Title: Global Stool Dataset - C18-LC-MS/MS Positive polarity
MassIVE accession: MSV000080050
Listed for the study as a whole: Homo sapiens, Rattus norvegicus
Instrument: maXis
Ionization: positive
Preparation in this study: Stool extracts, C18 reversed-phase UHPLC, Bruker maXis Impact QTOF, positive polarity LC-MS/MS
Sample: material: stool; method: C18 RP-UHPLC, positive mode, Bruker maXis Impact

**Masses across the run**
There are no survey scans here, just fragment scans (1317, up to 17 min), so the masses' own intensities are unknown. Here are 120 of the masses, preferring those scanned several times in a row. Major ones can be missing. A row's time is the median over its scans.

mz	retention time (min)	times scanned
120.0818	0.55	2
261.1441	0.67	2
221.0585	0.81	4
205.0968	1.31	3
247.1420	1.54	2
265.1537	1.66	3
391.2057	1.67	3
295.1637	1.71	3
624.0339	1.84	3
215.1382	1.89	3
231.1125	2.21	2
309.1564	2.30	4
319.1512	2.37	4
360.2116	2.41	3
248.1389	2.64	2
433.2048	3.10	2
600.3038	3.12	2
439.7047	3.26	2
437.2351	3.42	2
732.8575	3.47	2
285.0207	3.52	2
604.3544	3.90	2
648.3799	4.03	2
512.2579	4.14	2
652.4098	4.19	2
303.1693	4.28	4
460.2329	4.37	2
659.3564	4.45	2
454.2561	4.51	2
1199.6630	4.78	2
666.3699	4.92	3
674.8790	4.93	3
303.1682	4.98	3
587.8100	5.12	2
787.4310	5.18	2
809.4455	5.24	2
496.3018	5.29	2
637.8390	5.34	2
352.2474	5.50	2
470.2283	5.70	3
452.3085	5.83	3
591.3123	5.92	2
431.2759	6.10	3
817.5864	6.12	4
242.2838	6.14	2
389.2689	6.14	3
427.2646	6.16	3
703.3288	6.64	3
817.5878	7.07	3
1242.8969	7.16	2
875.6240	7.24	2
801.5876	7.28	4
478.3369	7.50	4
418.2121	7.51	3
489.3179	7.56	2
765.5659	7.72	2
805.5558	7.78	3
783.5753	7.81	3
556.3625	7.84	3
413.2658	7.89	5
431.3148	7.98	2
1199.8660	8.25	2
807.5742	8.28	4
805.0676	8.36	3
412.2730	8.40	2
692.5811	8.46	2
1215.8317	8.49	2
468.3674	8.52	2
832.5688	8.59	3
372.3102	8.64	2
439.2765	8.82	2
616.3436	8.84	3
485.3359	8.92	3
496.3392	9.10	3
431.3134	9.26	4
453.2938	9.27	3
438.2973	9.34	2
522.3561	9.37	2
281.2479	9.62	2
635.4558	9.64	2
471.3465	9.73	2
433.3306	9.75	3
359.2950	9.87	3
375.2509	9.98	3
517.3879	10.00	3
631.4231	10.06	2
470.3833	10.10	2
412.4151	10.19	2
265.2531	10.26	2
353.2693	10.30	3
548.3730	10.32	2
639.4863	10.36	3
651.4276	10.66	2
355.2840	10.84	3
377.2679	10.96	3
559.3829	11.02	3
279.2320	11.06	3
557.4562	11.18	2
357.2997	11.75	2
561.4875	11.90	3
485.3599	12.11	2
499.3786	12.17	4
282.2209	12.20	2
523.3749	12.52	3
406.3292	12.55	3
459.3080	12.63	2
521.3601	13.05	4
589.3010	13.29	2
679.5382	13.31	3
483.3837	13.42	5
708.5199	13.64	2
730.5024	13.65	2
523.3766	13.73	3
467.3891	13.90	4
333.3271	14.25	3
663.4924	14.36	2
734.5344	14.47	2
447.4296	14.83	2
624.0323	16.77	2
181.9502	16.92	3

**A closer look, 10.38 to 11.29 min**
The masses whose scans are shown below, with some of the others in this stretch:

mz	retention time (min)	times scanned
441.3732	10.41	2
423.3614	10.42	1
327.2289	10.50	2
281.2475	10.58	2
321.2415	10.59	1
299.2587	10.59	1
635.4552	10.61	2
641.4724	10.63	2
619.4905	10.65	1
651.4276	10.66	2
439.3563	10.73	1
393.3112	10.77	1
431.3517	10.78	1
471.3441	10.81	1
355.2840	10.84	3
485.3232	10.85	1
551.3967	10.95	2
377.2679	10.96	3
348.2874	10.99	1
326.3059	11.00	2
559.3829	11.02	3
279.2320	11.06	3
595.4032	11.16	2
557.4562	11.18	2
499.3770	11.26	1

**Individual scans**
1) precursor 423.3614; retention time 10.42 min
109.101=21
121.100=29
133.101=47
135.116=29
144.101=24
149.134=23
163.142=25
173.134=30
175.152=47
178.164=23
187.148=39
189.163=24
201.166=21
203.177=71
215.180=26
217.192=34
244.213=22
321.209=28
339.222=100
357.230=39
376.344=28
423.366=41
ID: Best ion formula, uncertain: C30H47O+. Some main peaks are unassigned, so the spectrum may be mixed.

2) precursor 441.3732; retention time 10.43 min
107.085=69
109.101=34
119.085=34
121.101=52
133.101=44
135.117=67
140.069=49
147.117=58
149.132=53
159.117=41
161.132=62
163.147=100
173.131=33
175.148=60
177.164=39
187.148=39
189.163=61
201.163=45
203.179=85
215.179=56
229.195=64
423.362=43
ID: Ion formula C30H49O2+; adduct and structure open. Estimated probability 1.00. Class: Prenol lipids.
Peak assignments:
- m/z 107.085 C8H11+
- m/z 109.101 C8H13+
- m/z 119.085 C9H11+
- m/z 121.101 C9H13+
- m/z 133.101 C10H13+
- m/z 135.117 C10H15+
- m/z 147.117 C11H15+
- m/z 149.132 C11H17+
- m/z 159.117 C12H15+
- m/z 161.132 C12H17+
- m/z 163.147 C12H19+
- m/z 173.131 C13H17+
- m/z 175.148 C13H19+
- m/z 177.164 C13H21+
- m/z 187.148 C14H19+
- m/z 189.163 C14H21+
- m/z 201.163 C15H21+
- m/z 203.179 C15H23+
- m/z 215.179 C16H23+
- m/z 229.195 C17H25+
- m/z 423.362 C30H47O+ (H2O lost)

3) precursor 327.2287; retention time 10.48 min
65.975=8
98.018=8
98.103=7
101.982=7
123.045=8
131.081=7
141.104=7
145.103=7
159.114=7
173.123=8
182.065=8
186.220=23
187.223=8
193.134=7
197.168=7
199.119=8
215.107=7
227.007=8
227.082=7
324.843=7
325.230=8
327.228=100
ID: Best ion formula, uncertain: C20H32NaO2+. This scan alone may not settle the call.

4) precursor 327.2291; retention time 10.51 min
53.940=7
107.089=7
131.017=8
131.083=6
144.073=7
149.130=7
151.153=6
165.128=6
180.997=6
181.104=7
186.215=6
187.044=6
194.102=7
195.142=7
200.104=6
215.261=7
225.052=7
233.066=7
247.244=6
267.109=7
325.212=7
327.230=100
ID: Best ion formula, uncertain: C20H32NaO2+.

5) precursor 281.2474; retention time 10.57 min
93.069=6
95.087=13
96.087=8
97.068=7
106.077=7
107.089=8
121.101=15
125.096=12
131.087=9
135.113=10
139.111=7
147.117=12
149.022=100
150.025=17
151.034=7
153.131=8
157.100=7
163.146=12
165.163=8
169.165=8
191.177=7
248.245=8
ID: Best ion formula, uncertain: C18H33O2+. Some main peaks are unassigned, so the spectrum may be mixed.

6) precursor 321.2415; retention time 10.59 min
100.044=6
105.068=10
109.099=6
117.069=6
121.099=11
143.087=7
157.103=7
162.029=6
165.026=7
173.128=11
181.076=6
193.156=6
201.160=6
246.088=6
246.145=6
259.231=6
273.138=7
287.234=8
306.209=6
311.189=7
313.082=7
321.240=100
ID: Best ion formula, uncertain: C18H34NaO3+. Another ion of the same compound would help confirm this.

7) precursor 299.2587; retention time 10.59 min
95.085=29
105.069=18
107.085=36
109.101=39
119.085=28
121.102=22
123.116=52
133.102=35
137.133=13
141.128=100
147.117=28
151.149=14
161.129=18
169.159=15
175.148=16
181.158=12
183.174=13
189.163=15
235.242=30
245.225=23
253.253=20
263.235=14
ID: [M+H]+ of C18H34O3; best candidate, uncertain: 10-Oxooctadecanoic acid, CCCCCCCCC(=O)CCCCCCCCC(=O)O. Estimated probability 0.63.
Peak assignments:
- m/z 95.085 C7H11+
- m/z 105.069 C8H9+
- m/z 107.085 C8H11+
- m/z 109.101 C8H13+ (C10H22O3 lost)
- m/z 119.085 C9H11+
- m/z 121.102 C9H13+
- m/z 123.116 C9H15+ (C9H20O3 lost)
- m/z 137.133 C10H17+ (C8H18O3 lost)
- m/z 141.128 C9H17O+ (C9H18O2 lost)
- m/z 147.117 C11H15+
- m/z 169.159 C11H21O+ (C7H14O2 lost)
- m/z 181.158 C12H21O+ (C6H14O2 lost)
- m/z 183.174 C12H23O+ (C6H12O2 lost)
- m/z 235.242 C17H31+ (CH2O2 + H2O lost)
- m/z 245.225 C18H29+ (3 H2O lost)
- m/z 253.253 C17H33O+ (CH2O2 lost)
- m/z 263.235 C18H31O+ (2 H2O lost)
Structure candidates for C18H34O3 [M+H]+, most likely first:
- 10-Oxooctadecanoic acid, CCCCCCCCC(=O)CCCCCCCCC(=O)O (63%)
- FA 18:1+1O, CCCCCCCCC1OC1CCCCCCCC(=O)O (4%)
- other (33%)

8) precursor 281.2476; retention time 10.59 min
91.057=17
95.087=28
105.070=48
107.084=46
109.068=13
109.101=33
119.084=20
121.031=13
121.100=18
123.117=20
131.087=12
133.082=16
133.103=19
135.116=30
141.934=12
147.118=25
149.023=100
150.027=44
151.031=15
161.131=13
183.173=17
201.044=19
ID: Best ion formula, uncertain: C18H33O2+. Some main peaks are unassigned, so the spectrum may be mixed.

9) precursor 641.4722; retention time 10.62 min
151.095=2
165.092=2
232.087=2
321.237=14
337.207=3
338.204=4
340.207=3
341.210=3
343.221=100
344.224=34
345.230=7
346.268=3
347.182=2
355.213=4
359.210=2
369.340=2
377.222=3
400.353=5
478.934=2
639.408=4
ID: Best ion formula, uncertain: C38H66NaO6+. This scan alone may not settle the call.

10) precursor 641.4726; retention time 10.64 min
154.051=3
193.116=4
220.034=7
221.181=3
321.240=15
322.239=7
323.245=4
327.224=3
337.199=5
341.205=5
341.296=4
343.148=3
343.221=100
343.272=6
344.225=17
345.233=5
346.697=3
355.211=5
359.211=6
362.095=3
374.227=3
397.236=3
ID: Best ion formula, uncertain: C38H66NaO6+.
Peak assignments:
- m/z 343.221 C20H32NaO3+
- m/z 355.211 C19H31O6+

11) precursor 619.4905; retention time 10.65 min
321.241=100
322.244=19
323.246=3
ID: Comes out with scan 7, and the two masses fit one molecule, C18H34O3, as [M+H]+ there and [2M+Na]+ here. The ion is then C36H68NaO6+.

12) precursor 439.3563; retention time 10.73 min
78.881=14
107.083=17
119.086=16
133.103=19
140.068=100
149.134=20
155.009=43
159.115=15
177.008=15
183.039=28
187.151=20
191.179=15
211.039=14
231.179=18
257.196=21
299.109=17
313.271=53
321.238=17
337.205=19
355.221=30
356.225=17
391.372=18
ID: Ion formula C30H47O2+; adduct and structure open. This scan alone may not settle the call. Some main peaks are unassigned, so the spectrum may be mixed.

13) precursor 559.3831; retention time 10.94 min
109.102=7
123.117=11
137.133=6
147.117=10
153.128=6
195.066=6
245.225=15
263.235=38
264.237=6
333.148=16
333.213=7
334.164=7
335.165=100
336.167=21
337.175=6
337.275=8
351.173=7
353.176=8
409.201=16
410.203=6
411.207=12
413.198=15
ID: By mass alone: 123.117 C9H15+, 109.102 C8H13+. Formula: undetermined. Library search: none.

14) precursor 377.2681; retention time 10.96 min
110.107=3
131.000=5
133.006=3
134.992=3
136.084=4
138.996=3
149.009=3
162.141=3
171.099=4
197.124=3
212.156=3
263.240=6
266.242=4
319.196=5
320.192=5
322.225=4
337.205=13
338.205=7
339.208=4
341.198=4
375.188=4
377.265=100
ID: Best ion formula, uncertain: C21H38NaO4+. Another ion of the same compound would help confirm this.

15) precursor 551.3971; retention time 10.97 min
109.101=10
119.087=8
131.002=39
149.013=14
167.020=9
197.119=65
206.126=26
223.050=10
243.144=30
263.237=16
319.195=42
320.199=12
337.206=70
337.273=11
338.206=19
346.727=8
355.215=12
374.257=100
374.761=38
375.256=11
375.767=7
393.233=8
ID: By mass alone: 109.101 C8H13+. Formula: undetermined. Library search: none.

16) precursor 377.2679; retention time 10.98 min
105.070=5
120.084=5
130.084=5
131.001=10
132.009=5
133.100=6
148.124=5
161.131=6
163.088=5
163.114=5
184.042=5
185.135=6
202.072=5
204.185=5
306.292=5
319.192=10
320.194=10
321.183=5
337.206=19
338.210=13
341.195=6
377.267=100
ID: Ion formula C21H38NaO4+; adduct and structure open. Another ion of the same compound would help confirm this.

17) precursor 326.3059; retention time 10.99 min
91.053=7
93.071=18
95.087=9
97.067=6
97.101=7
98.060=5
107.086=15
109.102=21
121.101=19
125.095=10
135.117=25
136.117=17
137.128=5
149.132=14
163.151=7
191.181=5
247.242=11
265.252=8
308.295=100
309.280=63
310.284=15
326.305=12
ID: Ion C20H40NO2+, likely [M+H]+ of C20H39NO2; structure open. Estimated probability 0.72.
Peak assignments:
- m/z 97.101 C7H13+
- m/z 98.060 C5H8NO+
- m/z 107.086 C8H11+
- m/z 109.102 C8H13+
- m/z 121.101 C9H13+
- m/z 125.095 C8H13O+
- m/z 135.117 C10H15+
- m/z 149.132 C11H17+
- m/z 247.242 C18H31+
- m/z 265.252 C18H33O+ (C2H7NO lost)
- m/z 308.295 C20H38NO+ (H2O lost)
- m/z 326.305 C20H40NO2+ (precursor)

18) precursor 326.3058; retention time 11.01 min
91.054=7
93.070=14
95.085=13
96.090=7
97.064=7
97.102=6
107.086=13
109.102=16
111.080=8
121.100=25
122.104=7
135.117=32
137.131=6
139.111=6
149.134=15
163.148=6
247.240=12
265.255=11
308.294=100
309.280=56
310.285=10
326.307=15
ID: [M+H]+ of C20H39NO2. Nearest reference: NAE 18:1; the fit is partial. Double-bond position and branching are not determined.
Peak assignments:
- m/z 91.054 C7H7+
- m/z 93.070 C7H9+
- m/z 95.085 C7H11+
- m/z 97.064 C6H9O+
- m/z 107.086 C8H11+
- m/z 111.080 C7H11O+
- m/z 121.100 C9H13+
- m/z 135.117 C10H15+
- m/z 137.131 C10H17+ (C10H23NO2 lost)
- m/z 139.111 C9H15O+ (C11H25NO lost)
- m/z 163.148 C12H19+
- m/z 308.294 C20H38NO+ (H2O lost)
- m/z 309.280 C20H37O2+ (NH3 lost)
- m/z 326.307 C20H40NO2+ (precursor)

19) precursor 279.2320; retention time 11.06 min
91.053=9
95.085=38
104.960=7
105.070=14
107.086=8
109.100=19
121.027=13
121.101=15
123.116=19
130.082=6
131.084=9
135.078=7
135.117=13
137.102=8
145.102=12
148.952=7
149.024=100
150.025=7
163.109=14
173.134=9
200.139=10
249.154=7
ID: Ion formula C18H31O2+; adduct and structure open. Some main peaks are unassigned, so the spectrum may be mixed.

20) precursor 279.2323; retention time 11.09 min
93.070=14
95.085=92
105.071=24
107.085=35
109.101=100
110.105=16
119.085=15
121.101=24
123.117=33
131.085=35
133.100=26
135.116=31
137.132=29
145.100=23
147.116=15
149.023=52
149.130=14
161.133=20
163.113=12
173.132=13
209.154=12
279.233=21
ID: A weak lead: FA 18:3, C18H30O2, [M+H]+. Estimated probability 0.52.
Peak assignments:
- m/z 93.070 C7H9+ (C11H22O2 lost)
- m/z 95.085 C7H11+ (C11H20O2 lost)
- m/z 107.085 C8H11+ (C10H20O2 lost)
- m/z 109.101 C8H13+ (C10H18O2 lost)
- m/z 119.085 C9H11+ (C9H20O2 lost)
- m/z 121.101 C9H13+ (C9H18O2 lost)
- m/z 123.117 C9H15+ (C9H16O2 lost)
- m/z 131.085 C10H11+
- m/z 133.100 C10H13+ (C8H18O2 lost)
- m/z 135.116 C10H15+ (C8H16O2 lost)
- m/z 137.132 C10H17+ (C8H14O2 lost)
- m/z 145.100 C11H13+
- m/z 147.116 C11H15+ (C7H16O2 lost)
- m/z 161.133 C12H17+ (C6H14O2 lost)
- m/z 209.154 C13H21O2+ (C5H10 lost)
- m/z 279.233 C18H31O2+ (precursor)

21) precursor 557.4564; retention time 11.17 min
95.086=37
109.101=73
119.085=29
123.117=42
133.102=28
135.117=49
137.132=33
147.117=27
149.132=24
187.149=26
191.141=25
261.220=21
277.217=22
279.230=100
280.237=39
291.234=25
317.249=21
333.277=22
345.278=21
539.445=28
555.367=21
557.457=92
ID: Ion formula C36H61O4+; adduct and structure open. Estimated probability 1.00.
Peak assignments:
- m/z 95.086 C7H11+
- m/z 109.101 C8H13+
- m/z 119.085 C9H11+
- m/z 123.117 C9H15+
- m/z 135.117 C10H15+
- m/z 137.132 C10H17+
- m/z 147.117 C11H15+
- m/z 149.132 C11H17+
- m/z 187.149 C14H19+
- m/z 261.220 C18H29O+
- m/z 277.217 C18H29O2+
- m/z 279.230 C18H31O2+
- m/z 333.277 C22H37O2+
- m/z 345.278 C23H37O2+
- m/z 539.445 C36H59O3+ (H2O lost)
- m/z 557.457 C36H61O4+ (precursor)

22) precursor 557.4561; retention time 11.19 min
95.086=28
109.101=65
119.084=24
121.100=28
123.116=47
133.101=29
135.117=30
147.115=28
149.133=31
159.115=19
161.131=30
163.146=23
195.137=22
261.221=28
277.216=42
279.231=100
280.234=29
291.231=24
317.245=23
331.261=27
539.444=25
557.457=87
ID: Ion formula C36H61O4+; adduct and structure open. Estimated probability 0.91.
Peak assignments:
- m/z 95.086 C7H11+
- m/z 109.101 C8H13+
- m/z 119.084 C9H11+
- m/z 121.100 C9H13+
- m/z 123.116 C9H15+
- m/z 133.101 C10H13+
- m/z 135.117 C10H15+
- m/z 149.133 C11H17+
- m/z 161.131 C12H17+
- m/z 195.137 C12H19O2+
- m/z 261.221 C18H29O+
- m/z 277.216 C18H29O2+
- m/z 279.231 C18H31O2+
- m/z 291.231 C19H31O2+
- m/z 317.245 C21H33O2+
- m/z 331.261 C22H35O2+
- m/z 539.444 C36H59O3+ (H2O lost)
- m/z 557.457 C36H61O4+ (precursor)

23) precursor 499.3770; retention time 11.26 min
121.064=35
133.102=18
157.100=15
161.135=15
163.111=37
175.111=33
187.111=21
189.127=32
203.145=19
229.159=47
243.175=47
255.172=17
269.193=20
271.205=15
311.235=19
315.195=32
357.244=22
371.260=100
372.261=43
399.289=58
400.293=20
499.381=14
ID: By mass alone: 133.102 C10H13+. Formula: undetermined. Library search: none.

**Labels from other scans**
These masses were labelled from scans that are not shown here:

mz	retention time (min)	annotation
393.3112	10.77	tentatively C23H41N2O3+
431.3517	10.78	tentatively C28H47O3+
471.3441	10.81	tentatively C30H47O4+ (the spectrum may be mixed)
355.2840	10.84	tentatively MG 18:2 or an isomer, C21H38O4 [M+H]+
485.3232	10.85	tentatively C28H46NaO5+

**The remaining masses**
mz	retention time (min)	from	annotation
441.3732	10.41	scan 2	C30H49O2+
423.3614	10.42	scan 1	tentatively C30H47O+ (the spectrum may be mixed)
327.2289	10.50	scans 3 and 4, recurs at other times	tentatively C20H32NaO2+ (perhaps background, or a peak's tail)
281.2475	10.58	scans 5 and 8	tentatively C18H33O2+ (the spectrum may be mixed)
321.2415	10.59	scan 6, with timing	probably [M+Na]+ of the molecule that gives 299.2587 (tentatively 10-Oxooctadecanoic acid)
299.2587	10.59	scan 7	tentatively 10-Oxooctadecanoic acid, C18H34O3 [M+H]+
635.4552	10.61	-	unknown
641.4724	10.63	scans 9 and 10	tentatively C38H66NaO6+
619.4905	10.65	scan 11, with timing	probably [2M+Na]+ of the molecule that gives 299.2587 (tentatively 10-Oxooctadecanoic acid)
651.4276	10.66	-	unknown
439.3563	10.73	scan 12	probably C30H47O2+ (the spectrum may be mixed)
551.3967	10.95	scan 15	unknown
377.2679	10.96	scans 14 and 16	tentatively C21H38NaO4+
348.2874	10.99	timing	probably [M+Na]+ of the molecule that gives 326.3059 (tentatively NAE 18:1 or an isomer)
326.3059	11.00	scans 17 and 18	tentatively NAE 18:1 or an isomer, C20H39NO2 [M+H]+
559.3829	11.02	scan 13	unknown
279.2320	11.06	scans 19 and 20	tentatively FA 18:3, C18H30O2 [M+H]+
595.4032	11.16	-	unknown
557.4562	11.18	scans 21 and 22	C36H61O4+
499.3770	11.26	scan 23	unknown

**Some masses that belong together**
- At 10.59 min, 3 masses probably come from one molecule, tentatively 10-Oxooctadecanoic acid (C18H34O3): 299.2587 [M+H]+, 321.2415 [M+Na]+ and 619.4905 [2M+Na]+.
- At 11.00 min, 2 masses probably come from one molecule, tentatively NAE 18:1 or an isomer (C20H39NO2): 326.3059 [M+H]+ and 348.2874 [M+Na]+.